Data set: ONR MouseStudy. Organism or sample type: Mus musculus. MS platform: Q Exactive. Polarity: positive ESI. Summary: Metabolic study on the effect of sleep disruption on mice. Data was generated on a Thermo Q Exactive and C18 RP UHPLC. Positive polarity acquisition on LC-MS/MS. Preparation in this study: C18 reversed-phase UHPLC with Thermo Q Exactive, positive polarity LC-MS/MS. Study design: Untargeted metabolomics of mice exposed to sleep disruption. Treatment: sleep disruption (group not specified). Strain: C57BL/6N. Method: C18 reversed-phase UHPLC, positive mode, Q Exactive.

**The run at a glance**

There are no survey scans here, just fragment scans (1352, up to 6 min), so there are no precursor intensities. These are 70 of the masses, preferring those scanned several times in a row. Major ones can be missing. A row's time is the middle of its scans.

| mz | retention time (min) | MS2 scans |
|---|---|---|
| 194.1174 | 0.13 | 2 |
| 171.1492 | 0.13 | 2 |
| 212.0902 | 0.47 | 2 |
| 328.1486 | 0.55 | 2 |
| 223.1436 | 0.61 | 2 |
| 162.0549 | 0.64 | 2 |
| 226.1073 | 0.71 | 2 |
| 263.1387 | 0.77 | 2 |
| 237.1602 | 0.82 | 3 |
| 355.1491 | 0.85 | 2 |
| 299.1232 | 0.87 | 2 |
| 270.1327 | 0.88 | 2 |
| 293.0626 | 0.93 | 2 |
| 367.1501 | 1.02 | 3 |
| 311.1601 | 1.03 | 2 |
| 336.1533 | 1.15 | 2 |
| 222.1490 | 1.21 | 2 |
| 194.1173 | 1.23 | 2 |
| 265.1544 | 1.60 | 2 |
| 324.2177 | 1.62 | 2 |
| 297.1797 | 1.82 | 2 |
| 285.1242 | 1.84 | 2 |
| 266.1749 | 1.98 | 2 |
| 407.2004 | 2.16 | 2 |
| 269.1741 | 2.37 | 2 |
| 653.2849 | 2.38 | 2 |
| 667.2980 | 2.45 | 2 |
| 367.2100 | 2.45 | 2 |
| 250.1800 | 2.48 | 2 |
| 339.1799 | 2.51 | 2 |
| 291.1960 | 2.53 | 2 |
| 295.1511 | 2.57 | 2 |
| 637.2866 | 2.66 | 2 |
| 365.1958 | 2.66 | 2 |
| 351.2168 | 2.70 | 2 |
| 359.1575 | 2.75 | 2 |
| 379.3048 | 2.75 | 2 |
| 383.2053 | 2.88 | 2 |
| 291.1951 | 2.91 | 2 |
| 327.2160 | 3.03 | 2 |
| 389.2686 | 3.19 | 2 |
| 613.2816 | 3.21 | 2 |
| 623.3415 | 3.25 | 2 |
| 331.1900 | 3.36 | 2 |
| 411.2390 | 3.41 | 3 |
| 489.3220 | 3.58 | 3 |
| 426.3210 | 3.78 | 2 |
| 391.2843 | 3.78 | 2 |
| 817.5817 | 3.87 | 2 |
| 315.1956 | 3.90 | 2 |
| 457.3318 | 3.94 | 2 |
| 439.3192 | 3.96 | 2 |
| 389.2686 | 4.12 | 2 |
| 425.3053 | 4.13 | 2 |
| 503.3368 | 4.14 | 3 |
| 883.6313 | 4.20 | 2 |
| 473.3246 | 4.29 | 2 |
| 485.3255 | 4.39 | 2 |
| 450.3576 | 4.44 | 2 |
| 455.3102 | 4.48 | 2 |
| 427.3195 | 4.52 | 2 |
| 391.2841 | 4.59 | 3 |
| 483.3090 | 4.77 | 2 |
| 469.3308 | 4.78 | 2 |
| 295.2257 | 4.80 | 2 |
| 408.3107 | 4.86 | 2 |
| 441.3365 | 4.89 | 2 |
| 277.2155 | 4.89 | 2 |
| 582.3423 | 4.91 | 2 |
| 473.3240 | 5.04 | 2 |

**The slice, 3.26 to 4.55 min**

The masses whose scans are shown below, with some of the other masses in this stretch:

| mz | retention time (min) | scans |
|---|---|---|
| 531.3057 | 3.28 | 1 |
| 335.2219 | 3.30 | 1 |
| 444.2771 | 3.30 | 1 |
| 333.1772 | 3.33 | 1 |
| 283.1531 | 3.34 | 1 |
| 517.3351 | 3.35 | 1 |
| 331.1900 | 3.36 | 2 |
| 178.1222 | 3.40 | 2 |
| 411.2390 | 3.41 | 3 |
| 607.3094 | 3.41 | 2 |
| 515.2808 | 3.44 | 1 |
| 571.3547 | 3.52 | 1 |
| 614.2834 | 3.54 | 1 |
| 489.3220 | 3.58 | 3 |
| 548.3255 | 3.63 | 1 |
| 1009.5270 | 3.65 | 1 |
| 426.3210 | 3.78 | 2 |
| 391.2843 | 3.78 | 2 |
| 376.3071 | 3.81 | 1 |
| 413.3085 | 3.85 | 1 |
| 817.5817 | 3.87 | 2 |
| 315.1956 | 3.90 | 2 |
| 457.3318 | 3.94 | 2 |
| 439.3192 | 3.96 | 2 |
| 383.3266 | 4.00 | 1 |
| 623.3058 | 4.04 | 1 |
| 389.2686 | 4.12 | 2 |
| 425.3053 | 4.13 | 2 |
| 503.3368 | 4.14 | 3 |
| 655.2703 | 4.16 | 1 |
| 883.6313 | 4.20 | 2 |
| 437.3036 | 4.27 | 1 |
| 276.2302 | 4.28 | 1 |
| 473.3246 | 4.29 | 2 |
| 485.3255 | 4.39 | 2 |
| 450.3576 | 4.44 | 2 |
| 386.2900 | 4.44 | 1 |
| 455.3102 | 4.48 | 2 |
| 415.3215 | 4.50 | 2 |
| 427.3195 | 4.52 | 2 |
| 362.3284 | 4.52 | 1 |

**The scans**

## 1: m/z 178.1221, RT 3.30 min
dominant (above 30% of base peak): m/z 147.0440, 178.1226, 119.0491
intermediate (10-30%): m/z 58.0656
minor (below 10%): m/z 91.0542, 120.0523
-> C11H16NO+; most likely C11H16NO as [M]+. No structure assigned.

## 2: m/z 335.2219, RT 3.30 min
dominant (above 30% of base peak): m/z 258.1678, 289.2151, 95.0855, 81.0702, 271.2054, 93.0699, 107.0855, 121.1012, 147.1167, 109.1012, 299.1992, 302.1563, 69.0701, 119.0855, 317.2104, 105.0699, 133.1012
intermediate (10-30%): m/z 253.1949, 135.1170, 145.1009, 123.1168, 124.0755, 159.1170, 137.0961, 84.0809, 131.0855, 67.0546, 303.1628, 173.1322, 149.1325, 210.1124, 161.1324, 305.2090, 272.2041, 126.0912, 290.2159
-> Mass differences fit H2O to 317.2104, CH2O2 + H2O to 271.2054. Fragments with one fitting formula: 173.1322 C13H17+, 161.1324 C12H17+, 159.1170 C12H15+, 149.1325 C11H17+, 147.1167 C11H15+, 145.1009 C11H13+, 135.1170 C10H15+, 131.0855 C10H11+, 123.1168 C9H15+, 119.0855 C9H11+, 109.1012 C8H13+, 107.0855 C8H11+, 105.0699 C8H9+, 95.0855 C7H11+, 93.0699 C7H9+, 84.0809 C5H10N+, 81.0702 C6H9+, 69.0701 C5H9+, 67.0546 C5H7+. Often a marker: 84.0809 (lysine or pipecolate immonium); isomers are possible.

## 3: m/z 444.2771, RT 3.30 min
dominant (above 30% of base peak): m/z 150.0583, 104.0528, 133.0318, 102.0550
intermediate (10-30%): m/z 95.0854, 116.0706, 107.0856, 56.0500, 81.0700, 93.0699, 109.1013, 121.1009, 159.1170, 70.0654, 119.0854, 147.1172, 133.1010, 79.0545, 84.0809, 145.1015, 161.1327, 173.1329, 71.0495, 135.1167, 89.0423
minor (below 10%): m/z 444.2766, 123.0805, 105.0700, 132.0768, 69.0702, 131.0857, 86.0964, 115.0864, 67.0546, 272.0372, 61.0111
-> Formula candidates: C23H42NO5S+, score 0.74. Assuming C23H42NO5S+: assigned product ions: 173.1329 C13H17+, 161.1327 C12H17+, 159.1170 C12H15+, 150.0583 C5H12NO2S+, 147.1172 C11H15+, 145.1015 C11H13+, 135.1167 C10H15+, 133.0318 C5H9O2S+, 131.0857 C10H11+, 123.0805 C8H11O+, 119.0854 C9H11+, 116.0706 C5H10NO2+, 109.1013 C8H13+, 107.0856 C8H11+, 105.0700 C8H9+, 104.0528 C4H10NS+, 102.0550 C4H8NO2+, 95.0854 C7H11+, 93.0699 C7H9+, 89.0423 C4H9S+, 86.0964 C5H12N+, 84.0809 C5H10N+, 81.0700 C6H9+, 79.0545 C6H7+, 71.0495 C4H7O+, 70.0654 C4H8N+, 69.0702 C5H9+, 67.0546 C5H7+, 61.0111 C2H5S+, 56.0500 C3H6N+.

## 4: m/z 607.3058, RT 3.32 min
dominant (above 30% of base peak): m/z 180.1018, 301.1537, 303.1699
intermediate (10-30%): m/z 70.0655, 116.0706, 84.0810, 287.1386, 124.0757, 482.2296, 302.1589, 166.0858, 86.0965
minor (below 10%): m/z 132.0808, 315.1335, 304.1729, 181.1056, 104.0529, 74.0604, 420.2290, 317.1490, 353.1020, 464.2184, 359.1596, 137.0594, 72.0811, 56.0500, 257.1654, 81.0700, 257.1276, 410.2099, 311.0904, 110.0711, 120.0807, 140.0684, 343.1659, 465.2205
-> Fragments with one fitting formula: 132.0808 C9H10N+, 116.0706 C5H10NO2+, 86.0965 C5H12N+, 84.0810 C5H10N+, 74.0604 C3H8NO+, 72.0811 C4H10N+, 70.0655 C4H8N+, 56.0500 C3H6N+. Often a marker: 70.0655 (proline immonium); isomers are possible.

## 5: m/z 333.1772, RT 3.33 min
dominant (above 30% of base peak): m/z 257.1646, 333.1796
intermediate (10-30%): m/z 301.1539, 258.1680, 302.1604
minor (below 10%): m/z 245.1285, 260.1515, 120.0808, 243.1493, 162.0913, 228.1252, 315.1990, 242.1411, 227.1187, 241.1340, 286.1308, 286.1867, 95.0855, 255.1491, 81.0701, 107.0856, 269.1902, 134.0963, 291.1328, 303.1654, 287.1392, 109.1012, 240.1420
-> Ion formula probably C16H26N2NaO4+. The call may need more than this one scan.
Fragment ions:
120.0808: C8H10N+
162.0913: C10H12NO+ (loss of C6H14NNaO3)
243.1493: C15H19N2O+
245.1285: C14H17N2O2+
257.1646: C16H21N2O+
301.1539: C15H22N2NaO3+ (loss of CH4O)
302.1604: C15H23N2NaO3+•
333.1796: C16H26N2NaO4+ (precursor)

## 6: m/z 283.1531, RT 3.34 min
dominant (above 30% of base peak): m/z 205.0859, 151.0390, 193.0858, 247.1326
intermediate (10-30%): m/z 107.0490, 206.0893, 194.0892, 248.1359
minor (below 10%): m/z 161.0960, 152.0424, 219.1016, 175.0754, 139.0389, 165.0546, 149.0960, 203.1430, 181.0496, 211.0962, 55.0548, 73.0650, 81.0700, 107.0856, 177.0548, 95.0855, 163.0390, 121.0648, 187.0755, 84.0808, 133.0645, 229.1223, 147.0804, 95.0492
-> C15H23O5+; most likely C15H22O5 as [M+H]+. No structure assigned.
Fragment ions:
107.0490: C7H7O+ (loss of C8H16O4)
139.0389: C7H7O3+ (loss of C8H16O2)
149.0960: C10H13O+ (loss of C5H10O4)
151.0390: C8H7O3+ (loss of C7H16O2)
161.0960: C11H13O+ (loss of C4H10O4)
165.0546: C9H9O3+ (loss of C6H14O2)
181.0496: C9H9O4+ (loss of C6H14O)
193.0858: C11H13O3+ (loss of C4H10O2)
203.1430: C14H19O+ (loss of CH4O4)
205.0859: C12H13O3+
211.0962: C11H15O4+ (loss of C4H8O)
219.1016: C13H15O3+
247.1326: C15H19O3+ (loss of 2 H2O)

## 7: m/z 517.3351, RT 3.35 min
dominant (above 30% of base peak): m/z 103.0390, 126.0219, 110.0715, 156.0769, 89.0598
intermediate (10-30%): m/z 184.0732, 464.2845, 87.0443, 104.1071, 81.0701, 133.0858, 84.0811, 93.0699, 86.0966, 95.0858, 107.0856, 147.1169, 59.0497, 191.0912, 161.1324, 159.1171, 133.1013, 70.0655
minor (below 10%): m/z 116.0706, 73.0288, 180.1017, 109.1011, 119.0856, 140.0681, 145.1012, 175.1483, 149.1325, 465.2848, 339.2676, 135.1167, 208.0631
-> Fragments with one fitting formula: 161.1324 C12H17+, 159.1171 C12H15+, 149.1325 C11H17+, 147.1169 C11H15+, 145.1012 C11H13+, 135.1167 C10H15+, 119.0856 C9H11+, 116.0706 C5H10NO2+, 109.1011 C8H13+, 107.0856 C8H11+, 104.1071 C5H14NO+, 103.0390 C4H7O3+, 95.0858 C7H11+, 93.0699 C7H9+, 89.0598 C4H9O2+, 87.0443 C4H7O2+, 86.0966 C5H12N+, 84.0811 C5H10N+, 81.0701 C6H9+, 73.0288 C3H5O2+, 70.0655 C4H8N+, 59.0497 C3H7O+. Often a marker: 104.1071 (choline), 89.0598 (polyethylene glycol unit), 84.0811 (lysine or pipecolate immonium); isomers are possible.

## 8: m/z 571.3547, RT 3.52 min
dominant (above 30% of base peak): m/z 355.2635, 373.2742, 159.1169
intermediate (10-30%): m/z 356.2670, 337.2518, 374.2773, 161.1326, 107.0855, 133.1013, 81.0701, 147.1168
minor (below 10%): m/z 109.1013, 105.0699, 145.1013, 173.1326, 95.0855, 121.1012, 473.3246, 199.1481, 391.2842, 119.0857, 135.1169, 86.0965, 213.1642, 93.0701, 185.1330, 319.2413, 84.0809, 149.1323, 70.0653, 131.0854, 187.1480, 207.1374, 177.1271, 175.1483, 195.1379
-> Fragments with one fitting formula: 173.1326 C13H17+, 161.1326 C12H17+, 159.1169 C12H15+, 149.1323 C11H17+, 147.1168 C11H15+, 145.1013 C11H13+, 135.1169 C10H15+, 131.0854 C10H11+, 119.0857 C9H11+, 109.1013 C8H13+, 107.0855 C8H11+, 105.0699 C8H9+, 95.0855 C7H11+, 93.0701 C7H9+, 86.0965 C5H12N+, 84.0809 C5H10N+, 81.0701 C6H9+, 70.0653 C4H8N+.

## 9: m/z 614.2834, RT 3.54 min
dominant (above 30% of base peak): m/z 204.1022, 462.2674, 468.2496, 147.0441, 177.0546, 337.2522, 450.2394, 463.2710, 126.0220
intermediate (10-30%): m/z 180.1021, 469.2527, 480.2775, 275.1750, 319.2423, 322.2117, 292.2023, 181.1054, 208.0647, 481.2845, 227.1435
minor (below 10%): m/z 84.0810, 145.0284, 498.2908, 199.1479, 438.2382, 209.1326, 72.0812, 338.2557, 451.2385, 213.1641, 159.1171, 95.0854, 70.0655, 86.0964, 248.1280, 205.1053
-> [M+NH4]+ of C26H45NO10S2; a weak lead is 3-Sulfocholyltaurine, CC(CCC(=O)NCCS(=O)(=O)O)C1CCC2C3C(O)CC4CC(OS(=O)(=O)O)CCC4(C)C3CC(O)C12C or something close to it. Class: Steroids and steroid derivatives. The selected precursor is its M+1 isotope peak.

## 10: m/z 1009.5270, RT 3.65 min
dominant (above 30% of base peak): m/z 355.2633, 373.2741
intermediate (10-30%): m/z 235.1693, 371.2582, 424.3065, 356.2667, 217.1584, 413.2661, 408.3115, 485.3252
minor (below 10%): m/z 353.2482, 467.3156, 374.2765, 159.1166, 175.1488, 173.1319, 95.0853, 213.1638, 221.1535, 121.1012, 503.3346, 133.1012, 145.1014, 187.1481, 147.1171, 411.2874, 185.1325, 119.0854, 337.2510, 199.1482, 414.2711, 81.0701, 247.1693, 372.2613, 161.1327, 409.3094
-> Fragments with one fitting formula: 173.1319 C13H17+, 159.1166 C12H15+, 147.1171 C11H15+, 145.1014 C11H13+, 95.0853 C7H11+.

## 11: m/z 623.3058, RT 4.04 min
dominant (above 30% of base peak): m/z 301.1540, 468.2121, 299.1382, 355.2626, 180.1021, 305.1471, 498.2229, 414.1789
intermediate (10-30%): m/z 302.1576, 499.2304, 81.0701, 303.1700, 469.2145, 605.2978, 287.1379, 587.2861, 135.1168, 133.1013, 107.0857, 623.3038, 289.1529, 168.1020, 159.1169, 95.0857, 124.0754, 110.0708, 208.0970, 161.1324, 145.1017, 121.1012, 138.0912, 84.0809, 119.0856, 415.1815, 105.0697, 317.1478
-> C33H43N4O8+; most likely C33H42N4O8 as [M+H]+. No structure assigned. Class: Tetrapyrroles and derivatives.
Fragment ions:
81.0701: C6H9+
84.0809: C5H10N+
95.0857: C7H11+
105.0697: C8H9+
107.0857: C8H11+
110.0708: C5H8N3+
119.0856: C9H11+
124.0754: C7H10NO+
135.1168: C10H15+
138.0912: C8H12NO+
145.1017: C11H13+
159.1169: C12H15+
161.1324: C12H17+
168.1020: C9H14NO2+
180.1021: C10H14NO2+
208.0970: C11H14NO3+
287.1379: C16H19N2O3+
289.1529: C16H21N2O3+
299.1382: C17H19N2O3+
301.1540: C17H21N2O3+
303.1700: C17H23N2O3+
317.1478: C17H21N2O4+
355.2626: C24H35O2+
468.2121: C25H30N3O6+ (loss of C8H13NO2)
498.2229: C26H32N3O7+ (loss of C7H11NO)
499.2304: C28H35O8+ (loss of C5H8N4)
587.2861: C33H39N4O6+ (loss of 2 H2O)
605.2978: C33H41N4O7+ (loss of H2O)
623.3038: C33H43N4O8+ (precursor)

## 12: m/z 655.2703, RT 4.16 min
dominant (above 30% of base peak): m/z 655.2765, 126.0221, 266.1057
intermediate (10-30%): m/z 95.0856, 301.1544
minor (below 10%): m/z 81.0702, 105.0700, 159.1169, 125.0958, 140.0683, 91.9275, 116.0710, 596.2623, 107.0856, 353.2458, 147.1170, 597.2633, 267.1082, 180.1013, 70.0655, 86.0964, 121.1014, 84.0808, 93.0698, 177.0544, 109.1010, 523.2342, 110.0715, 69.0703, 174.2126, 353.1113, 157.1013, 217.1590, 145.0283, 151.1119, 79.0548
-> Fragments with one fitting formula: 159.1169 C12H15+, 157.1013 C12H13+, 147.1170 C11H15+, 116.0710 C5H10NO2+, 109.1010 C8H13+, 107.0856 C8H11+, 105.0700 C8H9+, 95.0856 C7H11+, 93.0698 C7H9+, 86.0964 C5H12N+, 84.0808 C5H10N+, 81.0702 C6H9+, 70.0655 C4H8N+, 69.0703 C5H9+. Formula candidates: C30H43N2O14+, score 0.09.

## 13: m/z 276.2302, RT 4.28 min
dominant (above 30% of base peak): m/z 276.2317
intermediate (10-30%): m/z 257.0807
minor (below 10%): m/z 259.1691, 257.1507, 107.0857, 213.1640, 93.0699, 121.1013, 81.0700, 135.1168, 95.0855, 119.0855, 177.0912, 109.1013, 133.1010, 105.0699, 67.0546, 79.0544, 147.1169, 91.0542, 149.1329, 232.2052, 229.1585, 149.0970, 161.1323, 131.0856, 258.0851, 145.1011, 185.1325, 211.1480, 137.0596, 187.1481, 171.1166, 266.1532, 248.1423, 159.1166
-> Fragments with one fitting formula: 161.1323 C12H17+, 159.1166 C12H15+, 145.1011 C11H13+, 135.1168 C10H15+, 119.0855 C9H11+, 109.1013 C8H13+, 95.0855 C7H11+, 91.0542 C7H7+, 81.0700 C6H9+, 67.0546 C5H7+. Often a marker: 91.0542 (benzyl or tropylium); isomers are possible.

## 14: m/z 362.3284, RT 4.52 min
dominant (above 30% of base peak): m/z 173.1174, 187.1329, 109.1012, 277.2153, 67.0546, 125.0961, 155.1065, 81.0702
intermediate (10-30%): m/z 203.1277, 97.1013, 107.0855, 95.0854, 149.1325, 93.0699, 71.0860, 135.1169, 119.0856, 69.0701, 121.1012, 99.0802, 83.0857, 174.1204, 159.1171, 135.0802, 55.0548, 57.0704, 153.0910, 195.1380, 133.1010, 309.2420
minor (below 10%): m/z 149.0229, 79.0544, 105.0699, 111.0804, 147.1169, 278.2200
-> Fragments with one fitting formula: 159.1171 C12H15+, 149.1325 C11H17+, 147.1169 C11H15+, 135.1169 C10H15+, 119.0856 C9H11+, 109.1012 C8H13+, 107.0855 C8H11+, 105.0699 C8H9+, 97.1013 C7H13+, 95.0854 C7H11+, 93.0699 C7H9+, 83.0857 C6H11+, 81.0702 C6H9+, 79.0544 C6H7+, 71.0860 C5H11+, 69.0701 C5H9+, 67.0546 C5H7+, 57.0704 C4H9+, 55.0548 C4H7+. Formula candidates: C20H44NO4+, score 0.19.

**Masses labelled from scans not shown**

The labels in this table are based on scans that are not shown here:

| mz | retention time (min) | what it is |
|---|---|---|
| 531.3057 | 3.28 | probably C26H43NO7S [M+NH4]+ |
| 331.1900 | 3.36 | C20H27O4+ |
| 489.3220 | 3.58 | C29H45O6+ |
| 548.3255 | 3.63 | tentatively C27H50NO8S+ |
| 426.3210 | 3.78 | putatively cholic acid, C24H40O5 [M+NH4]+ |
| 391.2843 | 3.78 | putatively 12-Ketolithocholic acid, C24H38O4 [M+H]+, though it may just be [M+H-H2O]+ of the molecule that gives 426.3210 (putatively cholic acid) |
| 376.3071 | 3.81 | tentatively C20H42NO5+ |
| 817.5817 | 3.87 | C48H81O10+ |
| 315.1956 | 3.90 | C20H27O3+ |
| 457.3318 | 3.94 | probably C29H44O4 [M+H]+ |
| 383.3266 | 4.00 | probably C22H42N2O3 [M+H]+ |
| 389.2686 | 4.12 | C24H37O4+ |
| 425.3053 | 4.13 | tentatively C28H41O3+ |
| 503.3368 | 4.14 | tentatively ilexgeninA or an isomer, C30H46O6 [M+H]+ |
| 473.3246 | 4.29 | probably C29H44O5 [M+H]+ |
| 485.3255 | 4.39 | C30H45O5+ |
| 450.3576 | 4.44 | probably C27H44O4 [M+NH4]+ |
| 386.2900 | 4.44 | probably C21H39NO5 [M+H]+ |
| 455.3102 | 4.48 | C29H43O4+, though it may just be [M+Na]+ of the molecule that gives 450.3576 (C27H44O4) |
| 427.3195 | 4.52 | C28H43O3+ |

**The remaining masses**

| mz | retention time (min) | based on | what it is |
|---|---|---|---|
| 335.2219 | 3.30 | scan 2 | no label |
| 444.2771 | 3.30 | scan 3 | no label |
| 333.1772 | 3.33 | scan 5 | tentatively C16H26N2NaO4+ |
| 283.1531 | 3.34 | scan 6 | probably C15H22O5 [M+H]+ |
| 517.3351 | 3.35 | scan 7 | no label |
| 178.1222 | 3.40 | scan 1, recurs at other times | probably C11H16NO [M]+ (perhaps background, or a peak's tail) |
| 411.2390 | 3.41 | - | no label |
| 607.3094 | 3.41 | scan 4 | no label |
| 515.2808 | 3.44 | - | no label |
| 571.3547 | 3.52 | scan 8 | no label |
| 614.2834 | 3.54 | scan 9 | perhaps an isotope peak of C26H49N2O10S2+ |
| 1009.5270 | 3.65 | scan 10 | no label |
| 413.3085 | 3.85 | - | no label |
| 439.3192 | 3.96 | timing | probably [M+H-H2O]+ of the molecule that gives 457.3318 (C29H44O4) |
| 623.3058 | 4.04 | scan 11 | probably C33H42N4O8 [M+H]+ |
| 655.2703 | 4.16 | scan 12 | no label |
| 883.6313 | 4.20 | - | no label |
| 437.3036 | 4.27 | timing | probably [M+H-2H2O]+ of the molecule that gives 473.3246 (C29H44O5) |
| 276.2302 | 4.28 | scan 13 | no label |
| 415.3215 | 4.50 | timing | probably [M+H-H2O]+ of the molecule that gives 450.3576 (C27H44O4) |
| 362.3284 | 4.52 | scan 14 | no label |

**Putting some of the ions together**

- At 3.94 min, 2 masses probably come from one molecule, C29H44O4: 457.3318 [M+H]+ and 439.3192 [M+H-H2O]+.
- At 4.29 min, 2 masses probably come from one molecule, C29H44O5: 473.3246 [M+H]+ and 437.3036 [M+H-2H2O]+.
- At 4.44 min, 2 masses probably come from one molecule, C27H44O4: 450.3576 [M+NH4]+ and 415.3215 [M+H-H2O]+.